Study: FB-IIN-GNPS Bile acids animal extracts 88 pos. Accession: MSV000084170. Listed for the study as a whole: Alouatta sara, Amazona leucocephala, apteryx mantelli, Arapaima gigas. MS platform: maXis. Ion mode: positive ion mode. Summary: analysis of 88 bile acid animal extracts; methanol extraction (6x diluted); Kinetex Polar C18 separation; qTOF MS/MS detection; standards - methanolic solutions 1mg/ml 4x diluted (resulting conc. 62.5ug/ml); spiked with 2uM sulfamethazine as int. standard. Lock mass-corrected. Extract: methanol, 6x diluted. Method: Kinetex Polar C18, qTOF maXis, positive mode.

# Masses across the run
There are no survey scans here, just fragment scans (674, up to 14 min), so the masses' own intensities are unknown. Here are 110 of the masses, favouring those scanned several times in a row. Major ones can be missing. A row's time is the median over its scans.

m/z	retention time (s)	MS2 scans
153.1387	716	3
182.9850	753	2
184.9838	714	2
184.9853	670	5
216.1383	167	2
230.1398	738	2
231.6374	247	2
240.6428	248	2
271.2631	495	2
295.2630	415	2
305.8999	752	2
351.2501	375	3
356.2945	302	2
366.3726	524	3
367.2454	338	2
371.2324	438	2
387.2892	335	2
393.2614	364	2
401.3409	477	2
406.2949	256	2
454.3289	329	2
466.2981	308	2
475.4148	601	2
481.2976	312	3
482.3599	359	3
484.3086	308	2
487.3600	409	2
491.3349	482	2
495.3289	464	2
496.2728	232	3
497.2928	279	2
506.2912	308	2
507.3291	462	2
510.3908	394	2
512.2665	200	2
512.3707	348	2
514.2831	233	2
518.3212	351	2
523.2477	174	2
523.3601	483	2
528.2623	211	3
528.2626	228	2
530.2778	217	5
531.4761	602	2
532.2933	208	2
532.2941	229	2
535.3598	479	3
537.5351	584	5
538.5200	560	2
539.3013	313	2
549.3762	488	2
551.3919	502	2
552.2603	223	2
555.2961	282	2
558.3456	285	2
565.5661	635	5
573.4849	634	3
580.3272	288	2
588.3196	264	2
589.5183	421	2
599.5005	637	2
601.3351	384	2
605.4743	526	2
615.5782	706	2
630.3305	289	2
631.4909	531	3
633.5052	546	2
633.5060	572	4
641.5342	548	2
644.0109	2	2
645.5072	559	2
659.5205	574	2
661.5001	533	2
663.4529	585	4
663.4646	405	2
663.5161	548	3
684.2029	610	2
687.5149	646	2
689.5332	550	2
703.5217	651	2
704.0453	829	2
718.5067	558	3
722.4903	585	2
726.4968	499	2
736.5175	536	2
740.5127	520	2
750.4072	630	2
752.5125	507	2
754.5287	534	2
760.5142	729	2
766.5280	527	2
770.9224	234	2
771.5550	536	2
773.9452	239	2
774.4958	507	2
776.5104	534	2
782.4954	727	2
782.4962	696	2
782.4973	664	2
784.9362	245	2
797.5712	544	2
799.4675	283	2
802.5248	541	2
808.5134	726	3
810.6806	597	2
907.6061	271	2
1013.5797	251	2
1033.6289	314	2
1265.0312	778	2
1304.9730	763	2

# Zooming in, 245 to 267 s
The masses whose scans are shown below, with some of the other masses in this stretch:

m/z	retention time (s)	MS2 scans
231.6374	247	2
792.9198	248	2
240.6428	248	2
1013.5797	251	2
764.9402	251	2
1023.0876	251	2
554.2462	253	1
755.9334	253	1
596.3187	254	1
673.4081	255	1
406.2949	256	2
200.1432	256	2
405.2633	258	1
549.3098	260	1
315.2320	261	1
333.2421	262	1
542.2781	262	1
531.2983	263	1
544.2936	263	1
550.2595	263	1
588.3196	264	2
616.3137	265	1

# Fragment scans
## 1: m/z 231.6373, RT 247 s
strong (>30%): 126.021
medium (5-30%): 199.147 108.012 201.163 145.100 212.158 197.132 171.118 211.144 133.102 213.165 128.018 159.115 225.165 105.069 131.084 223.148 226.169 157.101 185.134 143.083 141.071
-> No formula scored well. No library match.

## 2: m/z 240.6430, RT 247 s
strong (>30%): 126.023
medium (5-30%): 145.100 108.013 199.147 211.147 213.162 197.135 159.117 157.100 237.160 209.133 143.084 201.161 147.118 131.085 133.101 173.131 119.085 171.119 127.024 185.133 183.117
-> No formula scored well. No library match.

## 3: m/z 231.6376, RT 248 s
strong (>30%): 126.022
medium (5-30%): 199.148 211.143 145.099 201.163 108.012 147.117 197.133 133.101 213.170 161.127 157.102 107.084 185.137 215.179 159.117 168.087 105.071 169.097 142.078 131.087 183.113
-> No formula scored well. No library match.

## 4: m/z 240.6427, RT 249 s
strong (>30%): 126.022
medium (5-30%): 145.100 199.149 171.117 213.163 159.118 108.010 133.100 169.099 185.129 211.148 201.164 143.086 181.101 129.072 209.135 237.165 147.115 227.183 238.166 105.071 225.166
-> No formula scored well. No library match.

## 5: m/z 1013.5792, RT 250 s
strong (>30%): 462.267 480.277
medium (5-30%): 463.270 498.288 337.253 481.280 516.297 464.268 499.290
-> Composition C52H89N2O13S2+; not identified further. This ion alone may not settle the call. Confidence 0.92.
Peak formulas, by exact mass: 462.267 = C26H40NO4S+; 464.268 = C22H42NO7S+

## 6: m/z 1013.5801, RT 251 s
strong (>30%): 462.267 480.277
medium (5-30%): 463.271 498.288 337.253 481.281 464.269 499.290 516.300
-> Tentative composition C52H89N2O13S2+. This ion alone may not settle the call. Confidence 0.83.
Peak formulas, by exact mass: 462.267 = C26H40NO4S+; 480.277 = C26H42NO5S+; 498.288 = C26H44NO6S+

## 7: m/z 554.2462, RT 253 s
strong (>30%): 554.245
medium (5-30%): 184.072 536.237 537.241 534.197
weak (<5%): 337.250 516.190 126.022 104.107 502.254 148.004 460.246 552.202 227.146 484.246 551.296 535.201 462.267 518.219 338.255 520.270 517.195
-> Losses from the precursor: H2O to 536.237. Fragments with one fitting formula: 104.107 C5H14NO+. No formula scored well. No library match.

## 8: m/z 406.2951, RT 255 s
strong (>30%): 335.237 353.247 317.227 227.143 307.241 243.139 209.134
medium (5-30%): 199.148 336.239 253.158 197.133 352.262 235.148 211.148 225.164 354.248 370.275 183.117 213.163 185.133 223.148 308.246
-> Likely formula C24H39NO4 ([M+H]+, ion C24H40NO4+). Confidence 0.84. Class: Steroids and steroid derivatives.
Possible structures for C24H39NO4 [M+H]+ (probability): CC(CCC(N)=O)C1CCC2C3C(=O)CC4CC(O)CCC4(C)C3CC(O)C12C (in silico) (0.15); something else (0.85)
Peak formulas, by exact mass: 183.117 = C14H15+; 185.133 = C14H17+; 197.133 = C15H17+; 199.148 = C15H19+; 211.148 = C16H19+; 213.163 = C16H21+; 223.148 = C17H19+; 307.241 = C23H31+; 317.227 = C24H29+; 335.237 = C24H31O+; 352.262 = C24H34NO+ loss of 3 H2O; 353.247 = C24H33O2+ loss of 2 H2O + NH3; 370.275 = C24H36NO2+ loss of 2 H2O

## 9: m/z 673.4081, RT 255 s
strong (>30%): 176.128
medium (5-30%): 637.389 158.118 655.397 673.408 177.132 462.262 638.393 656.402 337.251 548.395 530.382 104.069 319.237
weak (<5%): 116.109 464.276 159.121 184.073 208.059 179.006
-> Losses from the precursor: H2O to 655.397, 2 H2O to 637.389. Fragments with one fitting formula: 158.118 C8H16NO2+. No formula scored well. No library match.

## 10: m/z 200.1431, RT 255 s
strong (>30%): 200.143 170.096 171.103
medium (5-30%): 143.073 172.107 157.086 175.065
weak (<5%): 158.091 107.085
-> Tentative composition C14H18N+. This spectrum alone may not be enough to confirm it. Confidence 0.79.
Peak formulas, by exact mass: 107.085 = C8H11+ loss of C6H7N; 143.073 = C10H9N+•; 170.096 = C12H12N+ loss of C2H6; 200.143 = C14H18N+ (precursor)

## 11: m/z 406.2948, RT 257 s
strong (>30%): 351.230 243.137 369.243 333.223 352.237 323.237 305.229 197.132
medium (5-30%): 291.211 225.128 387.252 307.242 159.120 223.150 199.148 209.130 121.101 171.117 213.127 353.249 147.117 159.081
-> Tentative composition C24H40NO4+. Some main peaks are unassigned, so the spectrum may be mixed.

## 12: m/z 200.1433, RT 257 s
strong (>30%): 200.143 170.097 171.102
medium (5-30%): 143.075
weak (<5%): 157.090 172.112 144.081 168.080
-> Tentative composition C14H18N+. This spectrum alone may not be enough to confirm it. Confidence 0.84.
Peak formulas, by exact mass: 170.097 = C12H12N+ loss of C2H6; 172.112 = C12H14N+ loss of C2H4; 200.143 = C14H18N+ (precursor)

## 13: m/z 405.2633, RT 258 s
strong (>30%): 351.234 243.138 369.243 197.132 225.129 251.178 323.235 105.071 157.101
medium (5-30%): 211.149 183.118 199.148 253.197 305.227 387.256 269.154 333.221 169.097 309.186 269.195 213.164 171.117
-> Composition C24H37O5+; not identified further.

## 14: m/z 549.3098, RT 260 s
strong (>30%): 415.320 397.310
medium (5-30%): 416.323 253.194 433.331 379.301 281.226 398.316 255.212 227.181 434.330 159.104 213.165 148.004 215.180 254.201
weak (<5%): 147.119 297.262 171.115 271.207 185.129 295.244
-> Tentative composition C27H49O9S+. This ion alone may not settle the call.

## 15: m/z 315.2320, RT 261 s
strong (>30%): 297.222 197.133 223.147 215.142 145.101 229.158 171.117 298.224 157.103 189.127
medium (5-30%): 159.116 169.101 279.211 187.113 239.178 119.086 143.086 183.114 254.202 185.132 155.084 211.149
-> Composition C21H31O2+; not identified further. Confidence 1.00.
Peak formulas, by exact mass: 119.086 = C9H11+; 143.086 = C11H11+; 145.101 = C11H13+; 169.101 = C13H13+; 171.117 = C13H15+; 185.132 = C14H17+; 189.127 = C13H17O+; 197.133 = C15H17+; 215.142 = C15H19O+; 229.158 = C16H21O+ loss of C5H10O; 279.211 = C21H27+ loss of 2 H2O; 297.222 = C21H29O+ loss of H2O

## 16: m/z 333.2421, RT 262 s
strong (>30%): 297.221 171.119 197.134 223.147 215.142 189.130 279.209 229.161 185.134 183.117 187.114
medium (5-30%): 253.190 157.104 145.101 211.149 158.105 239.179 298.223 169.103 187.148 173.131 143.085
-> Composition C21H33O3+; not identified further. Some main peaks are unassigned, so the spectrum may be mixed.

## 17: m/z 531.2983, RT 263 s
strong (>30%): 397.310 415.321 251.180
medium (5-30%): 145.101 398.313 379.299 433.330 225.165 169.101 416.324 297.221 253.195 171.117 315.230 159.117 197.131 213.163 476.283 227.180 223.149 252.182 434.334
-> Composition C27H47O8S+; not identified further.

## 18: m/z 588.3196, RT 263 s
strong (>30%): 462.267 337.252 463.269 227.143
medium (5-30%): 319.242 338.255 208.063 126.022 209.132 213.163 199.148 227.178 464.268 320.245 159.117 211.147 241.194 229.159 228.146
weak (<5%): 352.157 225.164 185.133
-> Tentative composition C29H50NO9S+. Confidence 0.58.
Peak formulas, by exact mass: 126.022 = C2H8NO3S+; 159.117 = C12H15+; 185.133 = C14H17+; 199.148 = C15H19+; 208.063 = C7H14NO4S+; 209.132 = C16H17+; 213.163 = C16H21+; 225.164 = C17H21+; 227.143 = C16H19O+; 229.159 = C16H21O+; 319.242 = C24H31+; 352.157 = C18H26NO4S+; 462.267 = C26H40NO4S+; 464.268 = C22H42NO7S+

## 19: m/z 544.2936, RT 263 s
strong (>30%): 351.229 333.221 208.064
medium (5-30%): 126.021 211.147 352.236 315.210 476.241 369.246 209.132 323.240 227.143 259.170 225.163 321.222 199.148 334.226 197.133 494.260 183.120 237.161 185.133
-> Tentative composition C27H46NO8S+. Confidence 0.80.
Possible structures (probability): CC(CS(=O)(=O)O)OC(=O)CCC(C)C1CCC2C3C(=O)CC4CC(=O)CCC4(C)C3CC(O)C12C as [M+NH4]+ (0.21); CC(CCC(=O)NCCS(=O)(=O)O)C1CCC2C3CCC4CC(O)CC(C(=O)O)C4(C)C3CC(O)C12C as [M+H]+ (0.04); something else (0.75)
Peak formulas, by exact mass: 126.021 = C2H8NO3S+; 183.120 = C11H19S+; 197.133 = C15H17+; 199.148 = C15H19+; 208.064 = C7H14NO4S+; 209.132 = C16H17+; 211.147 = C16H19+; 225.163 = C17H21+; 227.143 = C16H19O+; 259.170 = C17H23O2+; 315.210 = C24H27+; 323.240 = C20H35OS+; 333.221 = C24H29O+; 369.246 = C21H37O3S+

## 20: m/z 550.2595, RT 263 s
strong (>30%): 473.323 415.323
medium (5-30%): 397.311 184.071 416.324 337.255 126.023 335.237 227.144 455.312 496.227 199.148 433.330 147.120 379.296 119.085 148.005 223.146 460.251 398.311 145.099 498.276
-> Losses from the precursor: 3 H2O to 496.227. Fragments with one fitting formula: 119.085 C9H11+. No formula scored well. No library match.

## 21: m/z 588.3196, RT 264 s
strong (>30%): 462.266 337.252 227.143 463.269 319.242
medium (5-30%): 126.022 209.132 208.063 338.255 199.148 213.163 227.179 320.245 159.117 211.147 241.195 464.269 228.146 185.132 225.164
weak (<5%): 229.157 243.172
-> Tentative composition C29H50NO9S+. Confidence 0.58.
Peak formulas, by exact mass: 126.022 = C2H8NO3S+; 159.117 = C12H15+; 185.132 = C14H17+; 199.148 = C15H19+; 208.063 = C7H14NO4S+; 209.132 = C16H17+; 211.147 = C16H19+; 213.163 = C16H21+; 225.164 = C17H21+; 227.143 = C16H19O+; 227.179 = C17H23+; 241.195 = C18H25+; 319.242 = C24H31+; 462.266 = C26H40NO4S+

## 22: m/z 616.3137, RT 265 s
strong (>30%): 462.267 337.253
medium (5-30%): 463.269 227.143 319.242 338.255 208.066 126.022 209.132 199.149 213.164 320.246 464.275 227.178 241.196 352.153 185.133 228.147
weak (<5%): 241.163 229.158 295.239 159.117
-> Likely formula C30H49NO10S ([M+H]+, ion C30H50NO10S+). Confidence 0.84. Class: Steroids and steroid derivatives.
Possible structures for C30H49NO10S [M+H]+ (probability): CC(CCC(=O)NCCS(=O)(=O)O)C1CCC2C3C(O)CC4CC(OC(=O)CCC(=O)O)CCC4(C)C3CC(O)C12C (in silico) (0.16); something else (0.84)
Peak formulas, by exact mass: 126.022 = C2H8NO3S+; 159.117 = C12H15+; 185.133 = C14H17+; 209.132 = C16H17+; 213.164 = C16H21+; 227.143 = C16H19O+; 229.158 = C16H21O+; 241.163 = C14H25OS+; 319.242 = C24H31+; 337.253 = C24H33O+; 462.267 = C26H40NO4S+

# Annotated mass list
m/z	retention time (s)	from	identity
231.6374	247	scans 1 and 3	unassigned
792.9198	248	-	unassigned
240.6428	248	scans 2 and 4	unassigned
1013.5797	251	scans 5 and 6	probably C52H89N2O13S2+
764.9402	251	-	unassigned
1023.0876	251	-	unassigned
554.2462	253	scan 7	unassigned
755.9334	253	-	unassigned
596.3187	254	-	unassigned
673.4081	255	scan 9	unassigned
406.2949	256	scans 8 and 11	probably C24H39NO4 [M+H]+
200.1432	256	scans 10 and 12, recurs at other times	tentatively C14H18N+ (perhaps background, or a peak's tail)
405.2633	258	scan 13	probably C24H37O5+
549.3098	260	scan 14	tentatively C27H49O9S+
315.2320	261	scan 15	C21H31O2+
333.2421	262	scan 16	probably C21H33O3+ (the spectrum may be mixed)
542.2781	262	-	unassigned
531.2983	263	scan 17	probably C27H47O8S+
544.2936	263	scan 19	tentatively C27H46NO8S+
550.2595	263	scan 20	unassigned
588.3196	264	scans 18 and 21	tentatively C29H50NO9S+
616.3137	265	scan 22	probably C30H49NO10S [M+H]+